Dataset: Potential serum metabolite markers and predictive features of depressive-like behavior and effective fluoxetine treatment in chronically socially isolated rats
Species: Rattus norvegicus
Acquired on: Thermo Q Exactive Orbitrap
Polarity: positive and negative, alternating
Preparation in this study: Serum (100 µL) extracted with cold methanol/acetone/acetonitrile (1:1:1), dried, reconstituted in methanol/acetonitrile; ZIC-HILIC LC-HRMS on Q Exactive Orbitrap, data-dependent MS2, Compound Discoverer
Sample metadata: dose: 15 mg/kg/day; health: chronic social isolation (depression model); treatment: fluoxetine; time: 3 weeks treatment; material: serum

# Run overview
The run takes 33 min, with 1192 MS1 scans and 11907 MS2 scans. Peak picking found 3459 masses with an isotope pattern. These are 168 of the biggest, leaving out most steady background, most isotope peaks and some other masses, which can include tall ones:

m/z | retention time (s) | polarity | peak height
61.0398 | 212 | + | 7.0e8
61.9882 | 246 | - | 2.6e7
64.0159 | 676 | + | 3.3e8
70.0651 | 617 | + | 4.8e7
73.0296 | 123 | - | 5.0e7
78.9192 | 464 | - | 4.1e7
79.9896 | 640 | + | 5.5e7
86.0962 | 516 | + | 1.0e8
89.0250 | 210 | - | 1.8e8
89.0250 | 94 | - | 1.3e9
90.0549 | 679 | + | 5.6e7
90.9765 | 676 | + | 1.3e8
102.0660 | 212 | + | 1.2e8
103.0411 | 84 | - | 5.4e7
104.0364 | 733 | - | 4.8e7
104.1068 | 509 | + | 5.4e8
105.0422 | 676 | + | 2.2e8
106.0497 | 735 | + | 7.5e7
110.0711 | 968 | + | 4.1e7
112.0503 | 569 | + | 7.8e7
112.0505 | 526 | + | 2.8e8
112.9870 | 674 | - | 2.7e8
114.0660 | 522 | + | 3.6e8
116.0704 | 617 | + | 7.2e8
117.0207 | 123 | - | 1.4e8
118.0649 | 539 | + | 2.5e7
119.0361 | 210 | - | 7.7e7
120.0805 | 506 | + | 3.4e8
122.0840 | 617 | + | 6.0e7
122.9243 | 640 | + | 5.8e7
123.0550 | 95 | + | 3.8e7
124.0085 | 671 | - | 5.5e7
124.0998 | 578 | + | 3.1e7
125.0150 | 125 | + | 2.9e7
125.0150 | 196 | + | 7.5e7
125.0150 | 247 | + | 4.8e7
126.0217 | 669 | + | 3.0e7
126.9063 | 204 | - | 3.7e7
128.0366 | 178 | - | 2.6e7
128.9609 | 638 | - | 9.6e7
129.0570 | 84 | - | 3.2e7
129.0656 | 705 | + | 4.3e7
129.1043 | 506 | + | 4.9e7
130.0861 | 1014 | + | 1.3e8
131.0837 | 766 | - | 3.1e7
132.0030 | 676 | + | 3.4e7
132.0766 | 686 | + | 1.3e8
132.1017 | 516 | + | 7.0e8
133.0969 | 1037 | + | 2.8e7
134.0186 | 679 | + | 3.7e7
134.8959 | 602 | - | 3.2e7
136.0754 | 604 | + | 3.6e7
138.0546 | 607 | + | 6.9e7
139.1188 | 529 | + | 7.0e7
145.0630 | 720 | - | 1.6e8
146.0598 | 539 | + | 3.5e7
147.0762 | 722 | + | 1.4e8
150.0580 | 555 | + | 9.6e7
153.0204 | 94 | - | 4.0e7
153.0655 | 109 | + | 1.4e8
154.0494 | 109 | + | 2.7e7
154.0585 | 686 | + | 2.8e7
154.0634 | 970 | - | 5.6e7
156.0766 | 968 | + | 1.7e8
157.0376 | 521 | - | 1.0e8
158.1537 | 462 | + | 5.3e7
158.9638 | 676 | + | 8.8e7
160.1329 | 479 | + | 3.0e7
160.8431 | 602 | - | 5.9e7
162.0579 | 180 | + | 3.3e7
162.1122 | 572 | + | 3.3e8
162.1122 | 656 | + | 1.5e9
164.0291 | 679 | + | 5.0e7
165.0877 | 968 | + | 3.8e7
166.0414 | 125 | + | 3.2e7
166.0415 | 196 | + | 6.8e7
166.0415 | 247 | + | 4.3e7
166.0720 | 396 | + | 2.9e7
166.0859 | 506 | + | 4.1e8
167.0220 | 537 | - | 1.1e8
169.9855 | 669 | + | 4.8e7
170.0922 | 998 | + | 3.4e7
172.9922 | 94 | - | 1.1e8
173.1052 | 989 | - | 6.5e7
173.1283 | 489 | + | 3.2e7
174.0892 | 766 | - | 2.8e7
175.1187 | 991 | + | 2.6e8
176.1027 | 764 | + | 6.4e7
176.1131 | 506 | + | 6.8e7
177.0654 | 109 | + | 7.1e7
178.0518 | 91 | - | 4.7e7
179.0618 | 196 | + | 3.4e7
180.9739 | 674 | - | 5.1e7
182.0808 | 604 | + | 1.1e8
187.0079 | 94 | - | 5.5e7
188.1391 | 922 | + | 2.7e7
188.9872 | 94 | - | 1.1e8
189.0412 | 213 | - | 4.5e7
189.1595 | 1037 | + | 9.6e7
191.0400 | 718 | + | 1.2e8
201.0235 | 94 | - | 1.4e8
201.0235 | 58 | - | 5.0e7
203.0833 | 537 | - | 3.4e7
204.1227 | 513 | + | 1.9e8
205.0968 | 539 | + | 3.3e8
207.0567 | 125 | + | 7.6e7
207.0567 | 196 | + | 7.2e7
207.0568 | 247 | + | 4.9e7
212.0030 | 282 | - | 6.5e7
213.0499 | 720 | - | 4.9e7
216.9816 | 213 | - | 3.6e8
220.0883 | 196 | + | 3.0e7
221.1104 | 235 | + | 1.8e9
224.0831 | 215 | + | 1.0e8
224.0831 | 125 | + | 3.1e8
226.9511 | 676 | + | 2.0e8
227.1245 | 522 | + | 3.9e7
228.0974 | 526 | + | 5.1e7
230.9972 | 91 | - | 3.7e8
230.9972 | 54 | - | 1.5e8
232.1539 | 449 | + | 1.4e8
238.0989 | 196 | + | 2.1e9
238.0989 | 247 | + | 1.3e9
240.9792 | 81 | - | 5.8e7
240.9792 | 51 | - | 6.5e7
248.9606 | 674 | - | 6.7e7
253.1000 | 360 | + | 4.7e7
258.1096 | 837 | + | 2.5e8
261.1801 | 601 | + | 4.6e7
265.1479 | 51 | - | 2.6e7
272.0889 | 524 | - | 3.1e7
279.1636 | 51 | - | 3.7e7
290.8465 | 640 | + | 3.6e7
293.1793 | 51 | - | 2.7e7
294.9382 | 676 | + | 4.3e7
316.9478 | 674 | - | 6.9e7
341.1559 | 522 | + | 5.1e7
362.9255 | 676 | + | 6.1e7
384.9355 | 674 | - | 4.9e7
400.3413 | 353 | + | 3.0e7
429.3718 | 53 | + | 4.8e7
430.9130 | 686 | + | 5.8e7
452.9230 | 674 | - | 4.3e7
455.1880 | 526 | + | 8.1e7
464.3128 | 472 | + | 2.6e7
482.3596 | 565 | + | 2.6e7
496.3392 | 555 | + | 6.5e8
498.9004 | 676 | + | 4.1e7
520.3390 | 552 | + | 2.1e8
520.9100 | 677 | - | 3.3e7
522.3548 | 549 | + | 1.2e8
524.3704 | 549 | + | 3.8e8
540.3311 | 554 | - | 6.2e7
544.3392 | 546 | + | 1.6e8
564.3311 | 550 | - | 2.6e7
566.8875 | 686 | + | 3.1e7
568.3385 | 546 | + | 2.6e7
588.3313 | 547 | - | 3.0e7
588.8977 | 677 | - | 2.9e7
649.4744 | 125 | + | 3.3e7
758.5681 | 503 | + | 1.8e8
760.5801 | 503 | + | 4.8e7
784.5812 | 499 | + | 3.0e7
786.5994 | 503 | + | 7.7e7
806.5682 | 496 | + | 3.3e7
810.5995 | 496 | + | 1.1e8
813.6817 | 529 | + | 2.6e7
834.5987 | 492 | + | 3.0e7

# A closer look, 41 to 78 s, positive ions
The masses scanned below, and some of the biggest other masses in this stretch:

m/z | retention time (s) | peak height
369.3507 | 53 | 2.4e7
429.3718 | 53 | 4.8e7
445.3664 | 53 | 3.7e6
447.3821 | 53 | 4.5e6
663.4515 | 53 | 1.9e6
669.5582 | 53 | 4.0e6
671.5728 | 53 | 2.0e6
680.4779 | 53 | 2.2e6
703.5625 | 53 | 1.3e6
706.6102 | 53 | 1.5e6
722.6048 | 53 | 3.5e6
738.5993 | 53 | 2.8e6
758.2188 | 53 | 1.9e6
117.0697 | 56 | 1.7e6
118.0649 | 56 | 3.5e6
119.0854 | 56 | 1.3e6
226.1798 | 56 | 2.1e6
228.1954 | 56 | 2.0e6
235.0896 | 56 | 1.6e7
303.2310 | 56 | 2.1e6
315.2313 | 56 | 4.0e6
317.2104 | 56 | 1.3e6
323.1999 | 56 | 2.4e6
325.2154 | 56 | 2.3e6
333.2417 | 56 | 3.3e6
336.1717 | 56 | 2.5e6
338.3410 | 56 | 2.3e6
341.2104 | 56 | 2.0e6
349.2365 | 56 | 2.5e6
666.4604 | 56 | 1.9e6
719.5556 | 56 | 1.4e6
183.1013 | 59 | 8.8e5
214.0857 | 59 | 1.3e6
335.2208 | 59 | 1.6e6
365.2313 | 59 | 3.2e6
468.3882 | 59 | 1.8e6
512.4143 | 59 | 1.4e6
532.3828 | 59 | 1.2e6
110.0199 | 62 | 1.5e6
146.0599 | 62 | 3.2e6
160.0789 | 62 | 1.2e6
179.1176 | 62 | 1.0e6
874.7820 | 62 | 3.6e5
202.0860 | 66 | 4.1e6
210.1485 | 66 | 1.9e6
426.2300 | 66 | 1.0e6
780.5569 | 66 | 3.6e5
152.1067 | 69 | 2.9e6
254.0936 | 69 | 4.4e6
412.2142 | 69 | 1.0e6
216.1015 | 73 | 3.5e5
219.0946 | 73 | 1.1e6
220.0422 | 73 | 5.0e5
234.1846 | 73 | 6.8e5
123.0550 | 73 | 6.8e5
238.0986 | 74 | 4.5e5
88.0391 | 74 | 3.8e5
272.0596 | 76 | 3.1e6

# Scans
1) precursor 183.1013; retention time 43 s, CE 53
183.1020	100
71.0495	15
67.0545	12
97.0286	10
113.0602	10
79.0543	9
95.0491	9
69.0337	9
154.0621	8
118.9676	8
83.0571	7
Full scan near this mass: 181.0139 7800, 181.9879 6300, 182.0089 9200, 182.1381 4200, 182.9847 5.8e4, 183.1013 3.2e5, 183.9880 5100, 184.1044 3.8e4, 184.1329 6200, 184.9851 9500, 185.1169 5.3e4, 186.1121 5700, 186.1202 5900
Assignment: Assigned product ions: 97.0286 C5H5O2+, 71.0495 C4H7O+, 67.0545 C5H7+. C10H15O3+; most likely C10H14O3 as [M+H]+. No structure assigned.
Chance of each structure for C10H14O3 [M+H]+: Isogermicidin B, CCCc1cc(O)c(CC)c(=O)o1 0.38 | 4-hydroxy-3,6-dimethyl-5-propylpyran-2-one, CCCc1c(C)oc(=O)c(C)c1O 0.08 | 6-(hydroxymethyl)-3-methyl-2-propylpyran-4-one, CCCc1oc(CO)cc(=O)c1C 0.05 | Germicidin A/B, CCc1c(O)cc(C(C)C)oc1=O 0.04 | something else 0.45

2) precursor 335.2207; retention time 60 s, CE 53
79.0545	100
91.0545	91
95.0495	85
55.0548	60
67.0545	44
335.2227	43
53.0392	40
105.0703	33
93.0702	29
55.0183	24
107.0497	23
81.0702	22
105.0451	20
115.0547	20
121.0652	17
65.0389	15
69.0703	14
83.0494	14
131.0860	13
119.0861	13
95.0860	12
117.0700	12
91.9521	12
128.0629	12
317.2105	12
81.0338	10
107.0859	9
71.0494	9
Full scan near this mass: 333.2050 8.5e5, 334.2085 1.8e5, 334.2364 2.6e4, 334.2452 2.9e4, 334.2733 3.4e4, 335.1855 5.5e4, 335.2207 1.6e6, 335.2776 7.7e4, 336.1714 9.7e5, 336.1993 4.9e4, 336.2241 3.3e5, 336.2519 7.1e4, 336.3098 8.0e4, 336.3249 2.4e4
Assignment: Peaks explained: 95.0495 C6H7O+, 91.0545 C7H7+, 79.0545 C6H7+, 67.0545 C5H7+, 55.0548 C4H7+, 53.0392 C4H5+. Ion formula C20H31O4+; adduct and structure open.

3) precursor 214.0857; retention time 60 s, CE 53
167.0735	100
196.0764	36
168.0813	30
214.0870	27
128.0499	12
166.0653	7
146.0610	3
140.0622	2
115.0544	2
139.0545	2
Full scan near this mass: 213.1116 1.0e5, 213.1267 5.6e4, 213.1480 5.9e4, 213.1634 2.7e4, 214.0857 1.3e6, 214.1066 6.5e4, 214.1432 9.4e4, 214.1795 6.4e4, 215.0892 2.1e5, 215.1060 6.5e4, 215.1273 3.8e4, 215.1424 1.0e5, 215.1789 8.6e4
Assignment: Fragment formulas: 196.0764 C13H10NO+, 168.0813 C12H10N+, 128.0499 C9H6N+. C13H12NO2+; most likely C13H11NO2 as [M+H]+. No structure assigned.
Chance of each structure for C13H11NO2 [M+H]+: 1-quinolin-2-ylcyclopropane-1-carboxylic acid, O=C(O)C1(c2ccc3ccccc3n2)CC1 0.10 | N-phenylanthranilic acid, O=C(O)c1ccccc1Nc1ccccc1 0.08 | something else 0.82

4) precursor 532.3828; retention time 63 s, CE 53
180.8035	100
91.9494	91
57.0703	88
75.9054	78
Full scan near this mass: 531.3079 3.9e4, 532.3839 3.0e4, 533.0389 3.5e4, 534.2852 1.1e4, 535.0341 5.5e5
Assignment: Ion formula probably C28H54NO8+. A better scan would help confirm this. Some main peaks are unassigned, so the spectrum may be mixed.

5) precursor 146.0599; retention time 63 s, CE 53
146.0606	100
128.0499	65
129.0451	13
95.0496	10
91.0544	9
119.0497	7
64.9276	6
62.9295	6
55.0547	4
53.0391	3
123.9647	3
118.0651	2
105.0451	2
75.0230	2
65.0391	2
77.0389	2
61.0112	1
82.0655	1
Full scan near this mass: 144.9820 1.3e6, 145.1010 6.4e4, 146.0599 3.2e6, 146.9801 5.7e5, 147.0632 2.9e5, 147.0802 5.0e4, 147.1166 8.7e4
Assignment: Peaks explained: 128.0499 C9H6N+, 119.0497 C8H7O+, 91.0544 C7H7+. Ion formula C9H8NO+; adduct and structure open. Class: Isoquinolines and derivatives. May be an in-source fragment.

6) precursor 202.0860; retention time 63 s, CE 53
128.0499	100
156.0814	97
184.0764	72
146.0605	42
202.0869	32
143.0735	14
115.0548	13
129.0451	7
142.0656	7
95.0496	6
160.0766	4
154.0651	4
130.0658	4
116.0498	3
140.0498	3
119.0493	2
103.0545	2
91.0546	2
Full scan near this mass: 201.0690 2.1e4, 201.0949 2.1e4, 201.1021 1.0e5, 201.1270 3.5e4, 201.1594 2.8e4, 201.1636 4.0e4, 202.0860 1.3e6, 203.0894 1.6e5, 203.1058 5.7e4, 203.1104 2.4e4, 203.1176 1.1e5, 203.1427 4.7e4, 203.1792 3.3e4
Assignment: Ion C12H12NO2+; neutral C12H11NO2, RDBE 8; structure open.

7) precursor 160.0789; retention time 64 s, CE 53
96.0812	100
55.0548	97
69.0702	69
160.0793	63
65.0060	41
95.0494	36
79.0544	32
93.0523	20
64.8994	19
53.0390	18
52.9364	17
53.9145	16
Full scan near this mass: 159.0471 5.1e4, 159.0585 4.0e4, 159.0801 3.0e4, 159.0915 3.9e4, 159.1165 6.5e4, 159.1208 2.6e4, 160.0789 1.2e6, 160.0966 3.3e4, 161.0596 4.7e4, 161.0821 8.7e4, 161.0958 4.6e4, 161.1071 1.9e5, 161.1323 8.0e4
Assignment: Peaks explained: 96.0812 C6H10N+, 95.0494 C6H7O+, 79.0544 C6H7+, 69.0702 C5H9+, 65.0060 CH5OS+, 55.0548 C4H7+. Ion formula C7H14NOS+; adduct and structure open.

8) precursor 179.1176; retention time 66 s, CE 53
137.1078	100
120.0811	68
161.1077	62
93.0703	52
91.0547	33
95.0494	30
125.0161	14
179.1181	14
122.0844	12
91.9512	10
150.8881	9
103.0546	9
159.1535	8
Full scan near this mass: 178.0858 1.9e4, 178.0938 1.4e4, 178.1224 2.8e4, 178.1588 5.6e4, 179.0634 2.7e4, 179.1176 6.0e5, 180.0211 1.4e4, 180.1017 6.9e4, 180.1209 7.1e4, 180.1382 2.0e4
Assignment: Ion formula C10H15N2O+; adduct and structure open. Class: Benzene and substituted derivatives.

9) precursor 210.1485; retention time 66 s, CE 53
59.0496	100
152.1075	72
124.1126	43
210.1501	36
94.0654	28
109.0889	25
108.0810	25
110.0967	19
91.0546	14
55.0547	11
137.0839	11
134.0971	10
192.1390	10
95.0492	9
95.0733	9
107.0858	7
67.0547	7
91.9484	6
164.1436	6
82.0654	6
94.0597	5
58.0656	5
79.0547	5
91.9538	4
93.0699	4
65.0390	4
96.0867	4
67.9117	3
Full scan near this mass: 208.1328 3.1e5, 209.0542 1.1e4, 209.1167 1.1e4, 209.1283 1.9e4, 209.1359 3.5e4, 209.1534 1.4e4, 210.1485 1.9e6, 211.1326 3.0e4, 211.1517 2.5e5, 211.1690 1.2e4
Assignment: Assigned ions: 152.1075 C9H14NO+, 124.1126 C8H14N+, 59.0496 C3H7O+. Ion formula C12H20NO2+; adduct and structure open.

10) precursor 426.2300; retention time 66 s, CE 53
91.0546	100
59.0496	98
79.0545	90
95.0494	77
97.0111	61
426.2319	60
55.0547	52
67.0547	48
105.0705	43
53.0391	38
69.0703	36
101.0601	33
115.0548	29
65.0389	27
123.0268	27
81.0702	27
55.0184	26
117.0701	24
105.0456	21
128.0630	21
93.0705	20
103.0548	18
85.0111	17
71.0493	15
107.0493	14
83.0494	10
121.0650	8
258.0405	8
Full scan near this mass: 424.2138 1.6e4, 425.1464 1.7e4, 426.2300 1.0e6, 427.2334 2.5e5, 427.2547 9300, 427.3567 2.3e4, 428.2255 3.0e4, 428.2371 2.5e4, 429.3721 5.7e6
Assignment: Peaks explained: 97.0111 C5H5S+, 95.0494 C6H7O+, 91.0546 C7H7+, 79.0545 C6H7+, 59.0496 C3H7O+, 55.0547 C4H7+. The ion is best explained as C22H36NO5S+.

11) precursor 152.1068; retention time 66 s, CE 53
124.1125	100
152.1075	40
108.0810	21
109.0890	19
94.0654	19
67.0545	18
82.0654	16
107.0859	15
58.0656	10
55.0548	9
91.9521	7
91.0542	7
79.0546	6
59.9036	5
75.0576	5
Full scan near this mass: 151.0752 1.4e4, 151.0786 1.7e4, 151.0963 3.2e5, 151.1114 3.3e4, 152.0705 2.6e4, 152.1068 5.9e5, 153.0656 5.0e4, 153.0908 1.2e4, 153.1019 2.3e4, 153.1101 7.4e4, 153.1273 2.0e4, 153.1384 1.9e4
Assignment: Assigned ions: 124.1125 C8H14N+, 108.0810 C7H10N+, 107.0859 C8H11+, 94.0654 C6H8N+, 82.0654 C5H8N+, 67.0545 C5H7+. Ion formula C9H14NO+; adduct and structure open.

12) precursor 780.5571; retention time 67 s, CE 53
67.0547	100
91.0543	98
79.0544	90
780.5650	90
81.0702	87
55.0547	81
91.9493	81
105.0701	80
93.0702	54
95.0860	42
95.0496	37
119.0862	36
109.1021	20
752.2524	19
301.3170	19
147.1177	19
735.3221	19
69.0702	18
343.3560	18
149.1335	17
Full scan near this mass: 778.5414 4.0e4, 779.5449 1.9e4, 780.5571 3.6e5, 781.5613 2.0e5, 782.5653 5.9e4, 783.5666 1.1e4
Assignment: No annotation.

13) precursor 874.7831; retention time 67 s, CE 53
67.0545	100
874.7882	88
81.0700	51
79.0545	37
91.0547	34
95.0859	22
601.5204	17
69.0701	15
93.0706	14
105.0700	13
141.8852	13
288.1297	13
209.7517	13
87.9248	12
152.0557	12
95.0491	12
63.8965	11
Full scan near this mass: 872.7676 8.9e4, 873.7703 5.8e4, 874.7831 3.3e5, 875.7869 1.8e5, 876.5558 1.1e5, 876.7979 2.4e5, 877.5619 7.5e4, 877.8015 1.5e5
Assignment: No confident match or formula.

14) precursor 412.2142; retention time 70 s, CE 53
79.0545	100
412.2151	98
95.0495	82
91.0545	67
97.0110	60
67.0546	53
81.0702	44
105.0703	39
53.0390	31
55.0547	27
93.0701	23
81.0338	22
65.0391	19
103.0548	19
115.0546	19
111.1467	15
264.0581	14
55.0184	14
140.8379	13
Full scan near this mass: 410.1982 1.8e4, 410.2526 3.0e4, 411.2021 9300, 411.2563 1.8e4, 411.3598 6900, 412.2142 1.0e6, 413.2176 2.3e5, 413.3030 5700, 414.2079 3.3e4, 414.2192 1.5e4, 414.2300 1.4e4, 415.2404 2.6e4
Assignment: Ranked ion formulas (unconfirmed): C21H34NO5S+, score 0.86; C24H31ClN3O+, score 0.13. Top candidate: [M+H]+ of C21H33NO5S. Assuming C21H34NO5S+: peaks explained: 97.0110 C5H5S+, 95.0495 C6H7O+, 91.0545 C7H7+, 79.0545 C6H7+.

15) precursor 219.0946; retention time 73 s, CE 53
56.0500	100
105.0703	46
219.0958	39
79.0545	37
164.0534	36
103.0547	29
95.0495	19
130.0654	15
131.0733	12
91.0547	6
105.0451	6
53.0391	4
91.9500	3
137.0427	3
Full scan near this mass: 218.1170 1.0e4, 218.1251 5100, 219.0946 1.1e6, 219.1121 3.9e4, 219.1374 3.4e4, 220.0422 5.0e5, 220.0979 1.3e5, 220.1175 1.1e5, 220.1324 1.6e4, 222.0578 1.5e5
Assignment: Fragments: 105.0703 C8H9+, 56.0500 C3H6N+. C12H15N2S+; most likely C12H14N2S as [M+H]+. No structure assigned.
Chance of each structure for C12H14N2S [M+H]+: C#CCNC(=S)Nc1c(C)cccc1C (in silico) 0.13 | something else 0.87

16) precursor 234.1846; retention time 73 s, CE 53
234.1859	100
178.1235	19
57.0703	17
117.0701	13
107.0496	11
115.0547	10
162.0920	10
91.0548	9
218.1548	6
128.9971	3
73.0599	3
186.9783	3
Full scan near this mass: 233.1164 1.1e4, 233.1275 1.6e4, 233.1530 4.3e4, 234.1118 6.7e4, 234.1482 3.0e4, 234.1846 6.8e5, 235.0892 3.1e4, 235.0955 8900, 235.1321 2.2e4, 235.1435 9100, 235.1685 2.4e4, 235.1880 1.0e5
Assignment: C15H24NO+; most likely C15H23NO as [M+H]+. No structure assigned.
Chance of each structure for C15H23NO [M+H]+: 2,6-ditert-butyl-4-methanimidoylphenol, CC(C)(C)c1cc(C=N)cc(C(C)(C)C)c1O 0.23 | 2,4-ditert-butyl-6-methanimidoylphenol, CC(C)(C)c1cc(C=N)c(O)c(C(C)(C)C)c1 0.11 | something else 0.66

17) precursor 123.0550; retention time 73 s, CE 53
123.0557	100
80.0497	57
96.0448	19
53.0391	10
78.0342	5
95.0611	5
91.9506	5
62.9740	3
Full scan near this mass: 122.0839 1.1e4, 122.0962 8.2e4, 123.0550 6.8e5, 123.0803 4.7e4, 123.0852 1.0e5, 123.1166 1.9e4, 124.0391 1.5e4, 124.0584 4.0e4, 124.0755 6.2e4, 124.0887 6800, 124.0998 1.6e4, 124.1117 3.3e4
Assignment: Peaks explained: 96.0448 C5H6NO+, 80.0497 C5H6N+. Nicotinamide, NC(=O)c1cccnc1; C6H6N2O, [M+H]+. No standard was run. Class: Pyridines and derivatives.
Chance of each structure for C6H6N2O [M+H]+: Nicotinamide, NC(=O)c1cccnc1 0.91 | something else 0.09

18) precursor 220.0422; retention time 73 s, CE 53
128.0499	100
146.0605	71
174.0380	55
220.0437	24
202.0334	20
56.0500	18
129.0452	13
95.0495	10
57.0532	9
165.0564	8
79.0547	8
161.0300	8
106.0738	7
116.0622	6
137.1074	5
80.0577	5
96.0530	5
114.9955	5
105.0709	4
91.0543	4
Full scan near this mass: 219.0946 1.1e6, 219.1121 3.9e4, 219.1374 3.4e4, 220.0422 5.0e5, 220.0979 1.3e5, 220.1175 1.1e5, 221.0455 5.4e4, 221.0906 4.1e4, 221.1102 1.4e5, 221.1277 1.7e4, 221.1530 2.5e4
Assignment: Assigned ions: 174.0380 C10H8NS+, 146.0605 C9H8NO+, 128.0499 C9H6N+. Ion formula C11H10NO2S+; adduct and structure open.

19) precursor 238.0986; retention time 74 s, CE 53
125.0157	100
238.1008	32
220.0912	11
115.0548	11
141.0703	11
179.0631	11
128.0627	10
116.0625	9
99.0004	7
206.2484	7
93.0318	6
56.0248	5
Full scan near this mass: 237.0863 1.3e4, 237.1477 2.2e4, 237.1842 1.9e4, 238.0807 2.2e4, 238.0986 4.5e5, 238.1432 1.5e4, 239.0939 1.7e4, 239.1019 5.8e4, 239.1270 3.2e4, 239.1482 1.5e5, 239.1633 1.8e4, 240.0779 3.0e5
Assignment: Assigned product ions: 179.0631 C11H12Cl+, 141.0703 C11H9+, 125.0157 C7H6Cl+, 115.0548 C9H7+, 99.0004 C5H4Cl+. Ion formula C13H17ClNO+; adduct and structure open. Class: Benzene and substituted derivatives.

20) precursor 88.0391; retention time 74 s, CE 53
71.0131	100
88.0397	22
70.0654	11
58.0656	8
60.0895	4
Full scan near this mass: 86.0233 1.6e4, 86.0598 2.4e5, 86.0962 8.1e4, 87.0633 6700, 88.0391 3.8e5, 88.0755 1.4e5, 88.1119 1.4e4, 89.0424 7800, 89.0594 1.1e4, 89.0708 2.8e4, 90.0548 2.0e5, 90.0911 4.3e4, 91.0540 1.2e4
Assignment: Ion formula C3H6NO2+; adduct and structure open.

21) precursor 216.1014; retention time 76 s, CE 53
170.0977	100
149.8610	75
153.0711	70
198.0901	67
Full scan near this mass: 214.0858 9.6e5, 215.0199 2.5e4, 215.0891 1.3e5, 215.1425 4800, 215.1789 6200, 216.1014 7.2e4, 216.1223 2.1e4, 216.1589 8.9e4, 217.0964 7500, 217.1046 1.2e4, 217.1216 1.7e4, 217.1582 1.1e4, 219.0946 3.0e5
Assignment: Neutral losses: CH2O2 to 170.0977. Fragments: 170.0977 C12H12N+, 153.0711 C12H9+. C13H14NO2+; most likely C13H13NO2 as [M+H]+. No structure assigned. The spectrum may be mixed.

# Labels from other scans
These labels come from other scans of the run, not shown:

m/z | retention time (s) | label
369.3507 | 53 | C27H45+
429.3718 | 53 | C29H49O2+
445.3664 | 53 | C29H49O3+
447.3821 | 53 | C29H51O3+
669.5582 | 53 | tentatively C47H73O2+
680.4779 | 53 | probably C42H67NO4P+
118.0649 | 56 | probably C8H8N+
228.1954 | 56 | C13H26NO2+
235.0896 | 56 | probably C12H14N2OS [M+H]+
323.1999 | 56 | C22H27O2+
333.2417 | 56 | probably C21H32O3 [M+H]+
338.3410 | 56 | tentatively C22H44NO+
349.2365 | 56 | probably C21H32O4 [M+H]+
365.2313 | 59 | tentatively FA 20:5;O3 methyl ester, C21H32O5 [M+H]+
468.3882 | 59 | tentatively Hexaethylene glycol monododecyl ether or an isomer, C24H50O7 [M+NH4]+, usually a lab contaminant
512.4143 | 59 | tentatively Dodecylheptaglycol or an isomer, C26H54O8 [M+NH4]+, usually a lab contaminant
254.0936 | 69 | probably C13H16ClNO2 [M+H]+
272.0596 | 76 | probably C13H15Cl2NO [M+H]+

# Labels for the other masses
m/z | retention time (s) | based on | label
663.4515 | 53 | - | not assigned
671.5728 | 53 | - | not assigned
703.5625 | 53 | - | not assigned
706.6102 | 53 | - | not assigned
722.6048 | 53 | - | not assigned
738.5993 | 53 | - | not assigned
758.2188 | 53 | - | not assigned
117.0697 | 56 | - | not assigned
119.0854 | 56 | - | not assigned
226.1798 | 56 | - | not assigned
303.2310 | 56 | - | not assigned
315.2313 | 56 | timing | probably [M+H-H2O]+ of the molecule that gives 333.2417 (C21H32O3)
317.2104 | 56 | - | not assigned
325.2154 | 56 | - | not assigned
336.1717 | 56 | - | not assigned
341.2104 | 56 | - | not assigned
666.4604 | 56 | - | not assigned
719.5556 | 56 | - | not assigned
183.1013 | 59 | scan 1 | probably C10H14O3 [M+H]+
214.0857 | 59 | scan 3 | probably C13H11NO2 [M+H]+
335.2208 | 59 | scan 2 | C20H31O4+
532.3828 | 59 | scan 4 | tentatively C28H54NO8+ (the spectrum may be mixed)
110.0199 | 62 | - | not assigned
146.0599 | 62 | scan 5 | C9H8NO+
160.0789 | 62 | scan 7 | C7H14NOS+
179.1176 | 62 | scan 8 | C10H15N2O+
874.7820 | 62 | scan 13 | not assigned
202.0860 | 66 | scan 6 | C12H12NO2+
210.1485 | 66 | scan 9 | C12H20NO2+
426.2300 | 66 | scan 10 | C22H36NO5S+
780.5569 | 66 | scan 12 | not assigned
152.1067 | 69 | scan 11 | C9H14NO+
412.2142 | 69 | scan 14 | not assigned
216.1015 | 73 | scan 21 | probably C13H13NO2 [M+H]+ (the spectrum may be mixed)
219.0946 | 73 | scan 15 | probably C12H14N2S [M+H]+
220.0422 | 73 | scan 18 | C11H10NO2S+
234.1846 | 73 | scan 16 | probably C15H23NO [M+H]+
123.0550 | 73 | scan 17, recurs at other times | Nicotinamide, C6H6N2O [M+H]+ (perhaps background, or a peak's tail)
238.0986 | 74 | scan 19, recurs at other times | C13H17ClNO+ (perhaps background, or a peak's tail)
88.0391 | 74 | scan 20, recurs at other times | C3H6NO2+ (perhaps background, or a peak's tail)

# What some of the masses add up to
- At 56 s, 2 masses probably come from one molecule, C21H32O3: 333.2417 [M+H]+ and 315.2313 [M+H-H2O]+.